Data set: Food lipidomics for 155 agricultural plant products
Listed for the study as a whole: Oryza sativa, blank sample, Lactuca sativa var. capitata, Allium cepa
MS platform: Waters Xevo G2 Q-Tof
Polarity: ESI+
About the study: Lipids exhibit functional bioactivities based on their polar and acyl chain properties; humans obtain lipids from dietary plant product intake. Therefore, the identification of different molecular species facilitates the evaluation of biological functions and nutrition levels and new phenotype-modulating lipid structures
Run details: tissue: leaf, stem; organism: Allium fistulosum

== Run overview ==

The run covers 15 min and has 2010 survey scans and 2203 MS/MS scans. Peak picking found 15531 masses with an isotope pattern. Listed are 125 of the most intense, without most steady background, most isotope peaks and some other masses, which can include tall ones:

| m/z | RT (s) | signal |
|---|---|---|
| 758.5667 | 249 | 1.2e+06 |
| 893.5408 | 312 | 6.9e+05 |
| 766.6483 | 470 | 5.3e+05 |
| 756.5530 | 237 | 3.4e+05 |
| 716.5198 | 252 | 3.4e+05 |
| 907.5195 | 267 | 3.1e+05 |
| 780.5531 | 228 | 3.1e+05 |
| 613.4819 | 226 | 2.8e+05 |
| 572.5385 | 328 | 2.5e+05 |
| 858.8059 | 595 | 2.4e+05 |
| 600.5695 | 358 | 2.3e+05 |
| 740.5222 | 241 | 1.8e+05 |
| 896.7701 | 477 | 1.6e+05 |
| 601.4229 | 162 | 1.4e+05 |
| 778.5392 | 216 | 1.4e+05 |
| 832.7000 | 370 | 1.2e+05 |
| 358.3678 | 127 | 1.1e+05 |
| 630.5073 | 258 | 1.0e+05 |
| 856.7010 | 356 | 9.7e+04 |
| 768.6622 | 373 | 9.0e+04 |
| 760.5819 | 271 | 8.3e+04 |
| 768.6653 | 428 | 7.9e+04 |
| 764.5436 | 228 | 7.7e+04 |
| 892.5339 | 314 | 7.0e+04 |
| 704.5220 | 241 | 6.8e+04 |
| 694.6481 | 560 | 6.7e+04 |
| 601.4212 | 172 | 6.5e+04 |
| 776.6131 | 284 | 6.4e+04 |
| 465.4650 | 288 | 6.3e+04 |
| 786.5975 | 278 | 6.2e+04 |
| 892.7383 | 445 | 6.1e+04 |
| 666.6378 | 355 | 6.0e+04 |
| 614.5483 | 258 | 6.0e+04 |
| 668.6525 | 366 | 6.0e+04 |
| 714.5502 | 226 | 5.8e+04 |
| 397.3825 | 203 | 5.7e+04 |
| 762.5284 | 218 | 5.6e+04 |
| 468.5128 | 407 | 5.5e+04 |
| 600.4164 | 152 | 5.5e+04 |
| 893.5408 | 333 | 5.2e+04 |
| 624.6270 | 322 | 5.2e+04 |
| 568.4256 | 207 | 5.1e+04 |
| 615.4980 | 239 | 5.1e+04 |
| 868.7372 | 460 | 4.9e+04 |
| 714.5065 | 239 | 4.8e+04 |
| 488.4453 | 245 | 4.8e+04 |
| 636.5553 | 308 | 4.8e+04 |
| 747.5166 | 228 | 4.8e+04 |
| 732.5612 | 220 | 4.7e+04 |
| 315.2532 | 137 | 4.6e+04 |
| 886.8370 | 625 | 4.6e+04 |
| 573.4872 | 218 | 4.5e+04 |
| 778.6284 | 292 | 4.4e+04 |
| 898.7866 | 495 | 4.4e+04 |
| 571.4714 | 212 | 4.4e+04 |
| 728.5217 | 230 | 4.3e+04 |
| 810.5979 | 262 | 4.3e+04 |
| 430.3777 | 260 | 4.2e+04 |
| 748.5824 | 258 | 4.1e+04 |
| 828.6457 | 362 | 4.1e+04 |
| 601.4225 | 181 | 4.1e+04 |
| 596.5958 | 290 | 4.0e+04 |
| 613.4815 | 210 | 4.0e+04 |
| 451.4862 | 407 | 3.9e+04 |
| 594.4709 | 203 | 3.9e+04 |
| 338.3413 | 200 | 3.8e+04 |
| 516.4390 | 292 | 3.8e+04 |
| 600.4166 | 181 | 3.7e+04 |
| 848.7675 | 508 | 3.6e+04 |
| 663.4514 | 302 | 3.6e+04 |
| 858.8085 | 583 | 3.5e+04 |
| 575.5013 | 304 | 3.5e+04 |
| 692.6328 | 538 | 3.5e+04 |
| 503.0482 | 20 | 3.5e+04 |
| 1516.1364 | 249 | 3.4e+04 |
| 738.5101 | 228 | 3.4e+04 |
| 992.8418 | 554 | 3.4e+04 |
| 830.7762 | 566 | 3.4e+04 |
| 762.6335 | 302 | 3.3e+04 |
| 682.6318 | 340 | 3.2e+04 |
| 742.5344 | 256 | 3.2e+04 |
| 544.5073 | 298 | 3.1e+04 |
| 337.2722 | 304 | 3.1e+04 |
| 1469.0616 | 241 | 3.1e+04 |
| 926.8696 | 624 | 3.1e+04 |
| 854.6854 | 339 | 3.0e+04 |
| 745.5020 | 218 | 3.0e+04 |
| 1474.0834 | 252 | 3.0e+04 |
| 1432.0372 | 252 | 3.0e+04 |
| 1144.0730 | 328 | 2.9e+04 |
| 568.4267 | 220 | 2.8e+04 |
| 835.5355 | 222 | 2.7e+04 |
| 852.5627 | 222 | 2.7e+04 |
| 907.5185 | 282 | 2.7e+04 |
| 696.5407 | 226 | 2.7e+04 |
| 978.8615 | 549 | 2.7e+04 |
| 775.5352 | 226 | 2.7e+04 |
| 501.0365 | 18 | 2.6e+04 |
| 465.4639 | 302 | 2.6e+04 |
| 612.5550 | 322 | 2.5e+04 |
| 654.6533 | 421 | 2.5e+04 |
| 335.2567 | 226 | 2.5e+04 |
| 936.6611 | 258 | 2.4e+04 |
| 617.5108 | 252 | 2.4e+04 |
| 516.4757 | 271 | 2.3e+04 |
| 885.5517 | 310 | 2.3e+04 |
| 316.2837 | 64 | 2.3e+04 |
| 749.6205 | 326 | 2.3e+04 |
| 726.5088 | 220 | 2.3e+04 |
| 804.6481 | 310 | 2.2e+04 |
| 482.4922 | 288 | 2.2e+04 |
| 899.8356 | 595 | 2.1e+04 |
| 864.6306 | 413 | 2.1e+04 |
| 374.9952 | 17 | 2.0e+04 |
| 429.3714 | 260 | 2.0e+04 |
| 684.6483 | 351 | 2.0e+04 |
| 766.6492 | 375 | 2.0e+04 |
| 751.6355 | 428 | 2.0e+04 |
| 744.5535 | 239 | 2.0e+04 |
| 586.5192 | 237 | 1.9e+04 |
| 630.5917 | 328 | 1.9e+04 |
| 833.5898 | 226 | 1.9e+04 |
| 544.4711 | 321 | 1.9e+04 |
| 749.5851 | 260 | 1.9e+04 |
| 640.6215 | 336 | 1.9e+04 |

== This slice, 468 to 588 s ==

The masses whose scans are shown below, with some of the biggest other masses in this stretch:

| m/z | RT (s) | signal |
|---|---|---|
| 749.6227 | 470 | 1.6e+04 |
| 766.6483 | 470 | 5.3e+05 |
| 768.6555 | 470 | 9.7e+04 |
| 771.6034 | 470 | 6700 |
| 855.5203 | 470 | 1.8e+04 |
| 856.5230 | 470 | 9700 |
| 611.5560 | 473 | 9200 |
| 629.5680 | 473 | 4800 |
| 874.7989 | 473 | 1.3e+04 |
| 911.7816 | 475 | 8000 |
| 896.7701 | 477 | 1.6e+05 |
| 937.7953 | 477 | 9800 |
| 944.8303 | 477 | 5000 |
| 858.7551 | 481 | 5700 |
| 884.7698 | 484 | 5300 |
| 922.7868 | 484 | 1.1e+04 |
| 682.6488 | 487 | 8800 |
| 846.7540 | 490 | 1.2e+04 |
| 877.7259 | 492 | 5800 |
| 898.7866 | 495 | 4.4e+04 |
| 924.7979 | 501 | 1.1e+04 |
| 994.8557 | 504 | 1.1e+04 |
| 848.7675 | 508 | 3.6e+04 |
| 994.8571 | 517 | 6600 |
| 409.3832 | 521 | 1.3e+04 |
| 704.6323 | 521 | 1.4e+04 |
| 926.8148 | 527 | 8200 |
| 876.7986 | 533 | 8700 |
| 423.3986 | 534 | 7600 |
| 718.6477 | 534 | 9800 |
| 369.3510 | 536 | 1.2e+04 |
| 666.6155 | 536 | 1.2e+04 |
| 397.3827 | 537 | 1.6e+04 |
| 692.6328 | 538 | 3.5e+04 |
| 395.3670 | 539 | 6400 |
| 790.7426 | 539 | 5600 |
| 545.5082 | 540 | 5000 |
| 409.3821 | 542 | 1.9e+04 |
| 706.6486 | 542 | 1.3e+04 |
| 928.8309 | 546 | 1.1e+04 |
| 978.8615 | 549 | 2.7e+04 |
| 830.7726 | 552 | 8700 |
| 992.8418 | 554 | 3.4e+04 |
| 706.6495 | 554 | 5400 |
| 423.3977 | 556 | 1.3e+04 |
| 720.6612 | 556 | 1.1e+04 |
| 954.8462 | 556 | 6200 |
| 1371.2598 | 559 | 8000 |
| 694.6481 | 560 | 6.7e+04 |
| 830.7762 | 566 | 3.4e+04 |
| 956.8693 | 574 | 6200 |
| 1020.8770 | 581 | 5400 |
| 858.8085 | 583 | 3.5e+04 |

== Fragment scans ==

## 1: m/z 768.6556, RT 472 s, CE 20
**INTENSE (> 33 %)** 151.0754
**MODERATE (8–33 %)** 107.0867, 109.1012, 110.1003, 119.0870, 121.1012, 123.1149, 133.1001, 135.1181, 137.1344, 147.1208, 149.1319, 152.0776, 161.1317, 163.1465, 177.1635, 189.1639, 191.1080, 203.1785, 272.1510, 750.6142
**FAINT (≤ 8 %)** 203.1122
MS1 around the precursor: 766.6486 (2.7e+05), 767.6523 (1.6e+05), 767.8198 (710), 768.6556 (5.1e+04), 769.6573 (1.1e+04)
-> Likely formula C53H80O2 ([M+NH4]+, ion C53H84NO2+). What was isolated is the M+2 isotope of that ion. Confidence 0.70.

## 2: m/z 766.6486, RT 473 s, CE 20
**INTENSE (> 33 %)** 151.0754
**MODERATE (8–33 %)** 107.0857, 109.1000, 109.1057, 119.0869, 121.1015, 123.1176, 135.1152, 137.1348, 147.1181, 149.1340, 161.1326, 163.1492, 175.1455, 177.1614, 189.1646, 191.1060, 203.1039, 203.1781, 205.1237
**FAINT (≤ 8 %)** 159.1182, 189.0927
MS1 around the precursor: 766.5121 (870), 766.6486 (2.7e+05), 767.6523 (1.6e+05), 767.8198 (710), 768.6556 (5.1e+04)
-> Likely formula C53H80O2 ([M+NH4]+, ion C53H84NO2+). Confidence 0.85.
Chance of each structure for C53H80O2 [M+NH4]+: 0.46 Plastoquinone, CC(C)=CCCC(C)=CCCC(C)=CCCC(C)=CCCC(C)=CCCC(C)=CCCC(C)=CCCC(C)=CCCC(C)=CCC1=CC(=O)C(C)=C(C)C1=O; 0.04 CC(C)=CCCC(C)=CCCC(C)=CCCC(C)=CCCC(C)=CCCC=C(C)CCC(C)=CCCC(C)=CCCC(C)=CCC1=CC(=O)C(C)=C(C)C1=O; 0.50 something else
Fragment ions: 107.0857 C8H11+; 109.1000 C8H13+; 119.0869 C9H11+; 121.1015 C9H13+; 123.1176 C9H15+; 147.1181 C11H15+; 151.0754 C9H11O2+; 159.1182 C12H15+; 161.1326 C12H17+; 163.1492 C12H19+; 189.1646 C14H21+; 191.1060 C12H15O2+; 203.1781 C15H23+; 205.1237 C13H17O2+

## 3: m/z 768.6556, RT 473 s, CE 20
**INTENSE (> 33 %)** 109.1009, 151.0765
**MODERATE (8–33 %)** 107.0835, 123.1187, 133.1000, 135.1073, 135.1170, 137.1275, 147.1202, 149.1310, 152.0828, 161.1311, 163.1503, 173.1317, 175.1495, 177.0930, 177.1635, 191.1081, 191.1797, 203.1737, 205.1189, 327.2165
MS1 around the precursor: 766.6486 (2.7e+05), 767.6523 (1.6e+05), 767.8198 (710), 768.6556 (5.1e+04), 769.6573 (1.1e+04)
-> Ion formula probably C53H84NO2+. What was isolated is the M+2 isotope of that ion. Confidence 0.69.

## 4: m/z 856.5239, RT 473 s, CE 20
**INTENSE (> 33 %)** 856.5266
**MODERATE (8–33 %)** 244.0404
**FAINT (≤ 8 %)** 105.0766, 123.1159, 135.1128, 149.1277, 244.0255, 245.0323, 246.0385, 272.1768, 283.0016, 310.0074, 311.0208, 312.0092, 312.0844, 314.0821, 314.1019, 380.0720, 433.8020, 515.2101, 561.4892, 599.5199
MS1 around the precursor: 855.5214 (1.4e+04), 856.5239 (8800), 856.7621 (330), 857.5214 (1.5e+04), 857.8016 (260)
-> Small ions: 149.1277 C6H17N2O2+.

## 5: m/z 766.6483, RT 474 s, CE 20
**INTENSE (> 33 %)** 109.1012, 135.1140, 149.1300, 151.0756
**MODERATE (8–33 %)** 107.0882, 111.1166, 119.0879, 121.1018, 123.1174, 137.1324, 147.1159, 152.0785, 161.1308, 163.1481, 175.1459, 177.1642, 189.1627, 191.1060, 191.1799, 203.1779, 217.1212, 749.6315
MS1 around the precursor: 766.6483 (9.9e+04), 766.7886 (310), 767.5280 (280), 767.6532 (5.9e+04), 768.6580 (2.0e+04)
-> Likely formula C53H80O2 ([M+NH4]+, ion C53H84NO2+). Confidence 0.83.
Chance of each structure for C53H80O2 [M+NH4]+: 0.46 Plastoquinone, CC(C)=CCCC(C)=CCCC(C)=CCCC(C)=CCCC(C)=CCCC(C)=CCCC(C)=CCCC(C)=CCCC(C)=CCC1=CC(=O)C(C)=C(C)C1=O; 0.04 CC(C)=CCCC(C)=CCCC(C)=CCCC(C)=CCCC(C)=CCCC=C(C)CCC(C)=CCCC(C)=CCCC(C)=CCC1=CC(=O)C(C)=C(C)C1=O; 0.50 something else
Fragment ions: 109.1012 C8H13+; 111.1166 C8H15+; 121.1018 C9H13+; 123.1174 C9H15+; 137.1324 C10H17+; 147.1159 C11H15+; 151.0756 C9H11O2+; 163.1481 C12H19+; 177.1642 C13H21+; 189.1627 C14H21+; 191.1060 C12H15O2+; 191.1799 C14H23+; 203.1779 C15H23+; 217.1212 C14H17O2+

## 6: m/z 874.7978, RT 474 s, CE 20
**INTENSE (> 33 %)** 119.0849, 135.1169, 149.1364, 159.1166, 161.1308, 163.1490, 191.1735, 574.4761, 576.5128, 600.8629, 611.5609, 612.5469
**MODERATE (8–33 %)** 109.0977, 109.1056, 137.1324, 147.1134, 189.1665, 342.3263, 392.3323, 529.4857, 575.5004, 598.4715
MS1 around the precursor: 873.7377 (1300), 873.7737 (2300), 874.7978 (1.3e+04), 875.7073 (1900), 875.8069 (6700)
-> Small ions: 163.1490 C12H19+, 159.1166 C12H15+, 137.1324 C10H17+, 135.1169 C10H15+.

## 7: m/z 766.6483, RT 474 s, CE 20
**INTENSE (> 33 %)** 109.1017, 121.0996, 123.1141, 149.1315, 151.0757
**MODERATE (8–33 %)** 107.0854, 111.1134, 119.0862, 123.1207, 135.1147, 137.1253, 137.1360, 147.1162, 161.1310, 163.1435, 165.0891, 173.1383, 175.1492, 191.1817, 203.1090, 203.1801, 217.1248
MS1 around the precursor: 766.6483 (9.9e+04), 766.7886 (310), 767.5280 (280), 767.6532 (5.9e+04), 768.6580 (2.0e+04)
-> [M+NH4]+ of C53H80O2; a weak lead is Plastoquinone, CC(C)=CCCC(C)=CCCC(C)=CCCC(C)=CCCC(C)=CCCC(C)=CCCC(C)=CCCC(C)=CCCC(C)=CCC1=CC(=O)C(C)=C(C)C1=O or something close to it. Confidence 0.51. Likely class: Prenol lipids. A better scan would help confirm this.
Chance of each structure for C53H80O2 [M+NH4]+: 0.28 Plastoquinone, CC(C)=CCCC(C)=CCCC(C)=CCCC(C)=CCCC(C)=CCCC(C)=CCCC(C)=CCCC(C)=CCCC(C)=CCC1=CC(=O)C(C)=C(C)C1=O; 0.05 CC(C)=CCCC(C)=CCCC(C)=CCCC(C)=CCCC(C)=CCCC=C(C)CCC(C)=CCCC(C)=CCCC(C)=CCC1=CC(=O)C(C)=C(C)C1=O; 0.03 CC(C)=CCCC(C)=CCCC(C)=CCCC(C)=CCCC(C)=CCCC(C)=CCCC(C)=CCCC(C)=CCCC(C)=CCCC1=CC(=O)C=C(C)C1=O; 0.64 something else
Fragment ions: 107.0854 C8H11+; 109.1017 C8H13+; 119.0862 C9H11+; 147.1162 C11H15+; 149.1315 C11H17+; 151.0757 C9H11O2+; 175.1492 C13H19+; 203.1801 C15H23+

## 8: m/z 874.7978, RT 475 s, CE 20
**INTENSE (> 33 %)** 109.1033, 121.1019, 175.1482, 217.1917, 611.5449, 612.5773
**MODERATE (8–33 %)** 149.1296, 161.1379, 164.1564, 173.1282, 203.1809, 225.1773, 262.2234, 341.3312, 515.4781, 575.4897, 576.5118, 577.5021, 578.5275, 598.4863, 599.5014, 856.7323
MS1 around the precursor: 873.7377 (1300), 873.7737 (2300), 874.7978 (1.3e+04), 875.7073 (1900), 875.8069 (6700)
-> Small ions: 121.1019 C9H13+.

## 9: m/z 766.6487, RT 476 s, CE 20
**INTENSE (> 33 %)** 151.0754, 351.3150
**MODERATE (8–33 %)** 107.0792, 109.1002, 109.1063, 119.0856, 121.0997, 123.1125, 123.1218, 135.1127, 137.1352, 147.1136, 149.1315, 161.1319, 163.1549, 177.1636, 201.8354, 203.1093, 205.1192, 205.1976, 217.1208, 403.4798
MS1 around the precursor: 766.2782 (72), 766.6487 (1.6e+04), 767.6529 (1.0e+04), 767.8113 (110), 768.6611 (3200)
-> Ion formula probably C53H84NO2+. Some main peaks are unassigned, so the spectrum may be mixed.

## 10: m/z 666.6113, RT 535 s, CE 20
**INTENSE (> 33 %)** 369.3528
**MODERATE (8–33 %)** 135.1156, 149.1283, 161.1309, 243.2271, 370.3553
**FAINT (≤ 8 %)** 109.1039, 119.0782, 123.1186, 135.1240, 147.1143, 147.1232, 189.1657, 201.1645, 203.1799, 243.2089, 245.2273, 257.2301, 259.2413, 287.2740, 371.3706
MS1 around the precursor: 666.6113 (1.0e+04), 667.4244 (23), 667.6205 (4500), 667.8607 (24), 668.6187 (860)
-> Tentatively the lipid CE 18:2 (C45H76O2, [M+NH4]+). A better scan would help confirm this. Confidence 0.69.
Fragment ions: 135.1156 C10H15+; 201.1645 C15H21+; 203.1799 C15H23+; 243.2089 C18H27+; 245.2273 C18H29+; 259.2413 C19H31+; 287.2740 C21H35+; 369.3528 C27H45+

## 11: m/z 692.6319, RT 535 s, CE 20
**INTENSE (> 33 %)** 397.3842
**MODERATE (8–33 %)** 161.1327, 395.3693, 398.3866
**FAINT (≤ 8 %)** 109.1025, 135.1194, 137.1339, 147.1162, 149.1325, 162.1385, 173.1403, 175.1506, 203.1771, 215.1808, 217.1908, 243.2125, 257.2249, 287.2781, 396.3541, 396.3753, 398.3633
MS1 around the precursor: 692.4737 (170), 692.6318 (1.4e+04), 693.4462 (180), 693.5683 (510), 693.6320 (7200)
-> [M+NH4]+ of C47H78O2; a weak lead is CCCCCC=CCC=CCC=CCCCCC(=O)OC1CCC2(C)C(=CCC3C2CCC2(C)C(C(C)CCC(CC)C(C)C)CCC32)C1 or something close to it. Confidence 0.64.
Fragment ions: 109.1025 C8H13+; 137.1339 C10H17+; 147.1162 C11H15+; 149.1325 C11H17+; 161.1327 C12H17+; 215.1808 C16H23+; 243.2125 C18H27+; 395.3693 C29H47+; 397.3842 C29H49+

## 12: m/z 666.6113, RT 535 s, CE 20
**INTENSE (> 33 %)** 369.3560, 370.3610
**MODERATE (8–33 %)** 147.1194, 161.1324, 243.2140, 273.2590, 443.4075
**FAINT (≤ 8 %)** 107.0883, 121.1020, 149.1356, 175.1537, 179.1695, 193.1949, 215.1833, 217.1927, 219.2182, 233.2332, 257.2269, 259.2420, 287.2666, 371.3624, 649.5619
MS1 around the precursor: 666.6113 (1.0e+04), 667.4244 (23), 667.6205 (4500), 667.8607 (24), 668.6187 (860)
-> Ion formula probably C45H80NO2+. A better scan would help confirm this. Some main peaks are unassigned, so the spectrum may be mixed.

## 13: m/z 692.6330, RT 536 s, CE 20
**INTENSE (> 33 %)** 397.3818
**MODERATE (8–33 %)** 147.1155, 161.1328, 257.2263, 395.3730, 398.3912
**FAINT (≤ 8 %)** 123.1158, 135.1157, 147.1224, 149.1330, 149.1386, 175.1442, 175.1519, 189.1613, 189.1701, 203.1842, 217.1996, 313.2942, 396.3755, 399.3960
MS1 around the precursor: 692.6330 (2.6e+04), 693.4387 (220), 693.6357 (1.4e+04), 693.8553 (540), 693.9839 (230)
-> [M+NH4]+ of C47H78O2; a weak lead is CCCCCC=CCC=CCC=CCCCCC(=O)OC1CCC2(C)C(=CCC3C2CCC2(C)C(C(C)CCC(CC)C(C)C)CCC32)C1 or something close to it. Confidence 0.65. Likely class: Steroids and steroid derivatives.
Fragment ions: 135.1157 C10H15+; 147.1155 C11H15+; 149.1330 C11H17+; 161.1328 C12H17+; 257.2263 C19H29+; 397.3818 C29H49+

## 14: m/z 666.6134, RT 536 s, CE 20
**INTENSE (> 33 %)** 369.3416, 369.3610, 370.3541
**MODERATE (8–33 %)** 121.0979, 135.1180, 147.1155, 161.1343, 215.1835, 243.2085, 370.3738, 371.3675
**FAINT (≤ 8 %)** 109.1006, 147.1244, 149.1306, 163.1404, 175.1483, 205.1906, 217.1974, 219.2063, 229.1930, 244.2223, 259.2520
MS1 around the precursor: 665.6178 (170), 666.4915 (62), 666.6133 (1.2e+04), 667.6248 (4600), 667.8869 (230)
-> Ion formula probably C45H80NO2+. Confidence 0.68.
Fragment ions: 109.1006 C8H13+; 135.1180 C10H15+; 147.1155 C11H15+; 175.1483 C13H19+

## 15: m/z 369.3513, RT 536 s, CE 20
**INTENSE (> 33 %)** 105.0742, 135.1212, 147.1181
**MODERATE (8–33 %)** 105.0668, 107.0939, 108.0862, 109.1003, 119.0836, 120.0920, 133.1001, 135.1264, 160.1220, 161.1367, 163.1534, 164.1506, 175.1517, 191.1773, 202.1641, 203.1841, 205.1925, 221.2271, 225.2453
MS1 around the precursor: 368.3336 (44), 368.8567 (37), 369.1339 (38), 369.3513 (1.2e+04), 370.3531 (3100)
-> Comes out with scan 10, whose fragments include this mass, so it may be a piece formed before the scan. From this scan alone: Ion formula probably C27H45+. Possibly formed in the source. Some main peaks are unassigned, so the spectrum may be mixed.

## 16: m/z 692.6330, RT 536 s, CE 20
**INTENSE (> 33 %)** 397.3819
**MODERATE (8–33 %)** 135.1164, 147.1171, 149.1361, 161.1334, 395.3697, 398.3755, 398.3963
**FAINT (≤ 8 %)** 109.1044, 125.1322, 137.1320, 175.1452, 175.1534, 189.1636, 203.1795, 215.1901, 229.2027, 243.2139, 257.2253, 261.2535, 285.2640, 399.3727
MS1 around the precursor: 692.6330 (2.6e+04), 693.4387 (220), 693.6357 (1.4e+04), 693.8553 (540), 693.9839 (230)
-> The ion is C47H82NO2+. A better scan would help confirm this. Confidence 0.97.
Fragment ions: 125.1322 C9H17+; 135.1164 C10H15+; 147.1171 C11H15+; 161.1334 C12H17+; 189.1636 C14H21+; 203.1795 C15H23+; 257.2253 C19H29+; 395.3697 C29H47+; 397.3819 C29H49+; 398.3755 C28H48N+; 398.3963 C25H52NO2+

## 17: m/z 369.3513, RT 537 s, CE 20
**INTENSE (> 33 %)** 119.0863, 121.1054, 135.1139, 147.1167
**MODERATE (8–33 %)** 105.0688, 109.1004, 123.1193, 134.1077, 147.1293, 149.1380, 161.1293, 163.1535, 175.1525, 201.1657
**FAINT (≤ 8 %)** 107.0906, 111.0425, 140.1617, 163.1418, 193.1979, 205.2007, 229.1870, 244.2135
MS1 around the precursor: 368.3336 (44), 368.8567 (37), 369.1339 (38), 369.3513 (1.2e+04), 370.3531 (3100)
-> Elutes with scan 10, whose fragments include this mass, so it may be a piece formed before the scan. Without that clue: The ion is C27H45+. Possibly formed in the source. Some main peaks are unassigned, so the spectrum may be mixed.

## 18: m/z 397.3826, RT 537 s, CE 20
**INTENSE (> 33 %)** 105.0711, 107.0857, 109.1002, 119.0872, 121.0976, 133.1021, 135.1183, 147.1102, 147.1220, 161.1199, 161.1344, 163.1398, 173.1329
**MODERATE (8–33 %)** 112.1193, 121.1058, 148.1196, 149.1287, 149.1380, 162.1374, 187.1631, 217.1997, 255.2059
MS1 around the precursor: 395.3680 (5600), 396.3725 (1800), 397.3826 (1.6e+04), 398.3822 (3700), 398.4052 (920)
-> The ion is C29H49+. Possibly formed in the source. Some main peaks are unassigned, so the spectrum may be mixed.

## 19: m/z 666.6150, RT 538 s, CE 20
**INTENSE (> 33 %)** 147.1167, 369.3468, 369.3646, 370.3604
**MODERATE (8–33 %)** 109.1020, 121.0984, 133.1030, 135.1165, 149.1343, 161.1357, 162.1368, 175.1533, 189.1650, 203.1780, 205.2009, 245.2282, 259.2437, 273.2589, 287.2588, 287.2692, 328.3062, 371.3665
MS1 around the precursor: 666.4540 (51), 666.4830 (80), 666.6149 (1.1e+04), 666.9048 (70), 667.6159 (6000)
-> The ion is C45H80NO2+. Some main peaks are unassigned, so the spectrum may be mixed.

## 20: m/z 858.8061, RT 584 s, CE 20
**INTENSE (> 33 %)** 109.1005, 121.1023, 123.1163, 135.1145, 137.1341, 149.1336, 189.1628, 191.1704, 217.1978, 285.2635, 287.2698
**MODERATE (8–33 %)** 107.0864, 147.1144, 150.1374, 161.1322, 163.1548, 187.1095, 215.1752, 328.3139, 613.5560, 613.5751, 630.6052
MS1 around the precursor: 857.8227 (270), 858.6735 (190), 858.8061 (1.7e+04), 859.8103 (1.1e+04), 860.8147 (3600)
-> Tentatively the lipid CE 32:4 (C59H100O2, [M+NH4]+). Confidence 0.58.
Fragment ions: 107.0864 C8H11+; 109.1005 C8H13+; 121.1023 C9H13+; 123.1163 C9H15+; 149.1336 C11H17+; 161.1322 C12H17+; 189.1628 C14H21+; 613.5751 C45H73+

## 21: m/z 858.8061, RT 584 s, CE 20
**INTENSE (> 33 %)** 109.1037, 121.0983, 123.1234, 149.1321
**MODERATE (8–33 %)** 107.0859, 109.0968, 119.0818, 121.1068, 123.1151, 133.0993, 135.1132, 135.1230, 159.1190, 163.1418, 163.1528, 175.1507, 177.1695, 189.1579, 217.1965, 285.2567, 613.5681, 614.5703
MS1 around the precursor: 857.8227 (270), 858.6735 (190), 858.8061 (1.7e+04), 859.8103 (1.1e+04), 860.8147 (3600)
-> Ion formula probably C59H104NO2+. A better scan would help confirm this. Some main peaks are unassigned, so the spectrum may be mixed.

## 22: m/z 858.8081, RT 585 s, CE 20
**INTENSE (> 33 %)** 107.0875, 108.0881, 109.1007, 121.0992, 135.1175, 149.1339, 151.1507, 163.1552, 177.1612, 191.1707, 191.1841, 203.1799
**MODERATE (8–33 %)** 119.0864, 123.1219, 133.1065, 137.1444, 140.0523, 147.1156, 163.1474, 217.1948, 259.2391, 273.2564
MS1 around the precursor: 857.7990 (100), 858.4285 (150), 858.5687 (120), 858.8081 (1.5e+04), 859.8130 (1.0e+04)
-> Ion formula probably C59H104NO2+. A better scan would help confirm this. Some main peaks are unassigned, so the spectrum may be mixed.

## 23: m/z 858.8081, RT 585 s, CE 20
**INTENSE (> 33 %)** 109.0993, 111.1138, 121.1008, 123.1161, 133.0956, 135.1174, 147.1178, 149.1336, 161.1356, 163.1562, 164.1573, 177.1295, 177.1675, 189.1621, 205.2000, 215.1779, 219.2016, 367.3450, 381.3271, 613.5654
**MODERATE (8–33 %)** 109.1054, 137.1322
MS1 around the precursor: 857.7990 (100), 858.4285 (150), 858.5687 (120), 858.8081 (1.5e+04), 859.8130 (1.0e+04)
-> Ion formula probably C59H104NO2+. A better scan would help confirm this.

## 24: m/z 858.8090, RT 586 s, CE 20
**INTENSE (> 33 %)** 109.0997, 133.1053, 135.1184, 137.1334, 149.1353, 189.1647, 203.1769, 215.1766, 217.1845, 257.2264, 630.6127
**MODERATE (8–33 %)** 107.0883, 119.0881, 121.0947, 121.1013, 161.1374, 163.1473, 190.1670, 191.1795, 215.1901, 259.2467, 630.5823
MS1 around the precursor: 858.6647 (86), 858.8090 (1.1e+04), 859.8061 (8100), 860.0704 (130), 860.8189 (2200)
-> Ion formula probably C59H104NO2+. A better scan would help confirm this. Some main peaks are unassigned, so the spectrum may be mixed.

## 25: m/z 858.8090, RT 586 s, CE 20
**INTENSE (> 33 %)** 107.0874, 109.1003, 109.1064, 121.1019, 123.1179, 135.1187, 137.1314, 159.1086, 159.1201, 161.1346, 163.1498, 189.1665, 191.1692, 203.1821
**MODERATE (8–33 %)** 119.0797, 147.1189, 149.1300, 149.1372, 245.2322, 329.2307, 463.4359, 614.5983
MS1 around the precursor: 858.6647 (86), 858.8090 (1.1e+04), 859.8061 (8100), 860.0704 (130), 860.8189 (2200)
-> Ion formula probably C59H104NO2+. A better scan would help confirm this. Some main peaks are unassigned, so the spectrum may be mixed.

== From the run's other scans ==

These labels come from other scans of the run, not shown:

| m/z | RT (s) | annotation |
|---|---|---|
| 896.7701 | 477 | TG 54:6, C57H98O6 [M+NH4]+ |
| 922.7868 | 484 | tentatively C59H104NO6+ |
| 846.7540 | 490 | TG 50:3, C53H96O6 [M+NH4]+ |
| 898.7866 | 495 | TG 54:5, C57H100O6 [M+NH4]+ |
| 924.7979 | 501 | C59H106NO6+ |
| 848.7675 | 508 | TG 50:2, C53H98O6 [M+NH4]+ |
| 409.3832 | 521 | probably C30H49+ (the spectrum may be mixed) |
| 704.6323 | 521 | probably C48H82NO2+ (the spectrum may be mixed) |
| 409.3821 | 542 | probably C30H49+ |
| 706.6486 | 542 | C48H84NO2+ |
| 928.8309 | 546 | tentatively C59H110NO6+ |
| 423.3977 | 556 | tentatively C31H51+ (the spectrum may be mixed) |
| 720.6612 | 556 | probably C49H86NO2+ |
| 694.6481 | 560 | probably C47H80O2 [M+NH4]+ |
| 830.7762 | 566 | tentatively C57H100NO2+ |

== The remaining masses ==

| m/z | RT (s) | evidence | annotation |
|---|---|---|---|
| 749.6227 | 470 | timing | probably [M+H]+ of the molecule that gives 766.6483 (tentatively Plastoquinone or an isomer) |
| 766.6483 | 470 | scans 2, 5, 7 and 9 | tentatively Plastoquinone or an isomer, C53H80O2 [M+NH4]+ |
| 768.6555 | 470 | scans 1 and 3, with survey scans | probably an isotope peak of 766.6483 |
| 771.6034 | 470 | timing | probably [M+Na]+ of the molecule that gives 766.6483 (tentatively Plastoquinone or an isomer) |
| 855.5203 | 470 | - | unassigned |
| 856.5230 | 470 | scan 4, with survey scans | probably an isotope peak of 855.5203 |
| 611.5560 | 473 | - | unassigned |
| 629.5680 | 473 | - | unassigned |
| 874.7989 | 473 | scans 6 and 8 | unassigned |
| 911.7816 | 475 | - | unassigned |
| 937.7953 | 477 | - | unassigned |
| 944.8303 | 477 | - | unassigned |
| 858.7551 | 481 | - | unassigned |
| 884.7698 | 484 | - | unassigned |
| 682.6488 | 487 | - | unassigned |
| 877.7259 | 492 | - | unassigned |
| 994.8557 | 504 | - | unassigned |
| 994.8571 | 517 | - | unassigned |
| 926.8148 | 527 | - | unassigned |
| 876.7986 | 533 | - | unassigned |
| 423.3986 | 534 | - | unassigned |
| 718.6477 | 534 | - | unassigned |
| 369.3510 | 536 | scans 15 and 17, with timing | C27H45+, probably an in-source fragment of the molecule that gives 666.6155 (tentatively CE 18:2) |
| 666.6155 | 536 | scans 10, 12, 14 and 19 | tentatively CE 18:2, C45H76O2 [M+NH4]+ |
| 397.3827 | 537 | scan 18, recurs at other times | probably C29H49+ (the spectrum may be mixed) (perhaps background, or a peak's tail) |
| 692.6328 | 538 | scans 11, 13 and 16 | tentatively CCCCCC=CCC=CCC=CCCCCC(=O)OC1CCC2(C)C(=CCC3C2CCC2(C)C(C(C)CCC(CC)C(C)C)CCC32)C1 or an isomer, C47H78O2 [M+NH4]+ |
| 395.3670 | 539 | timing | probably an in-source fragment of the molecule that gives 692.6328 (C47H78O2) |
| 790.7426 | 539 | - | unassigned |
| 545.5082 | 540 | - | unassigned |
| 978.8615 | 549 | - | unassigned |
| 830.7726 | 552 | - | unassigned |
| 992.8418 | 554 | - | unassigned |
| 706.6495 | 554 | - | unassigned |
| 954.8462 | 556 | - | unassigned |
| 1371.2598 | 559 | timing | probably [2M+NH4]+ of the molecule that gives 694.6481 (C47H80O2) |
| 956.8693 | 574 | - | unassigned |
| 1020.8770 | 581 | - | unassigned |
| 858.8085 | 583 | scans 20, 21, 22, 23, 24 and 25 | tentatively CE 32:4, C59H100O2 [M+NH4]+ |

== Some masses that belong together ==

- At 470 s, 3 masses probably come from one molecule, tentatively Plastoquinone or an isomer (C53H80O2): 766.6483 [M+NH4]+, 749.6227 [M+H]+ and 771.6034 [M+Na]+.
- At 536 s, 2 masses probably come from one molecule, tentatively CE 18:2 (C45H76O2): 666.6155 [M+NH4]+ and 369.3510 fragment.
- At 538 s, 2 masses probably come from one molecule, tentatively CCCCCC=CCC=CCC=CCCCCC(=O)OC1CCC2(C)C(=CCC3C2CCC2(C)C(C(C)CCC(CC)C(C)C)CCC32)C1 or an isomer (C47H78O2): 692.6328 [M+NH4]+ and 395.3670 fragment.
- At 560 s, 2 masses probably come from one molecule, C47H80O2: 694.6481 [M+NH4]+ and 1371.2598 [2M+NH4]+.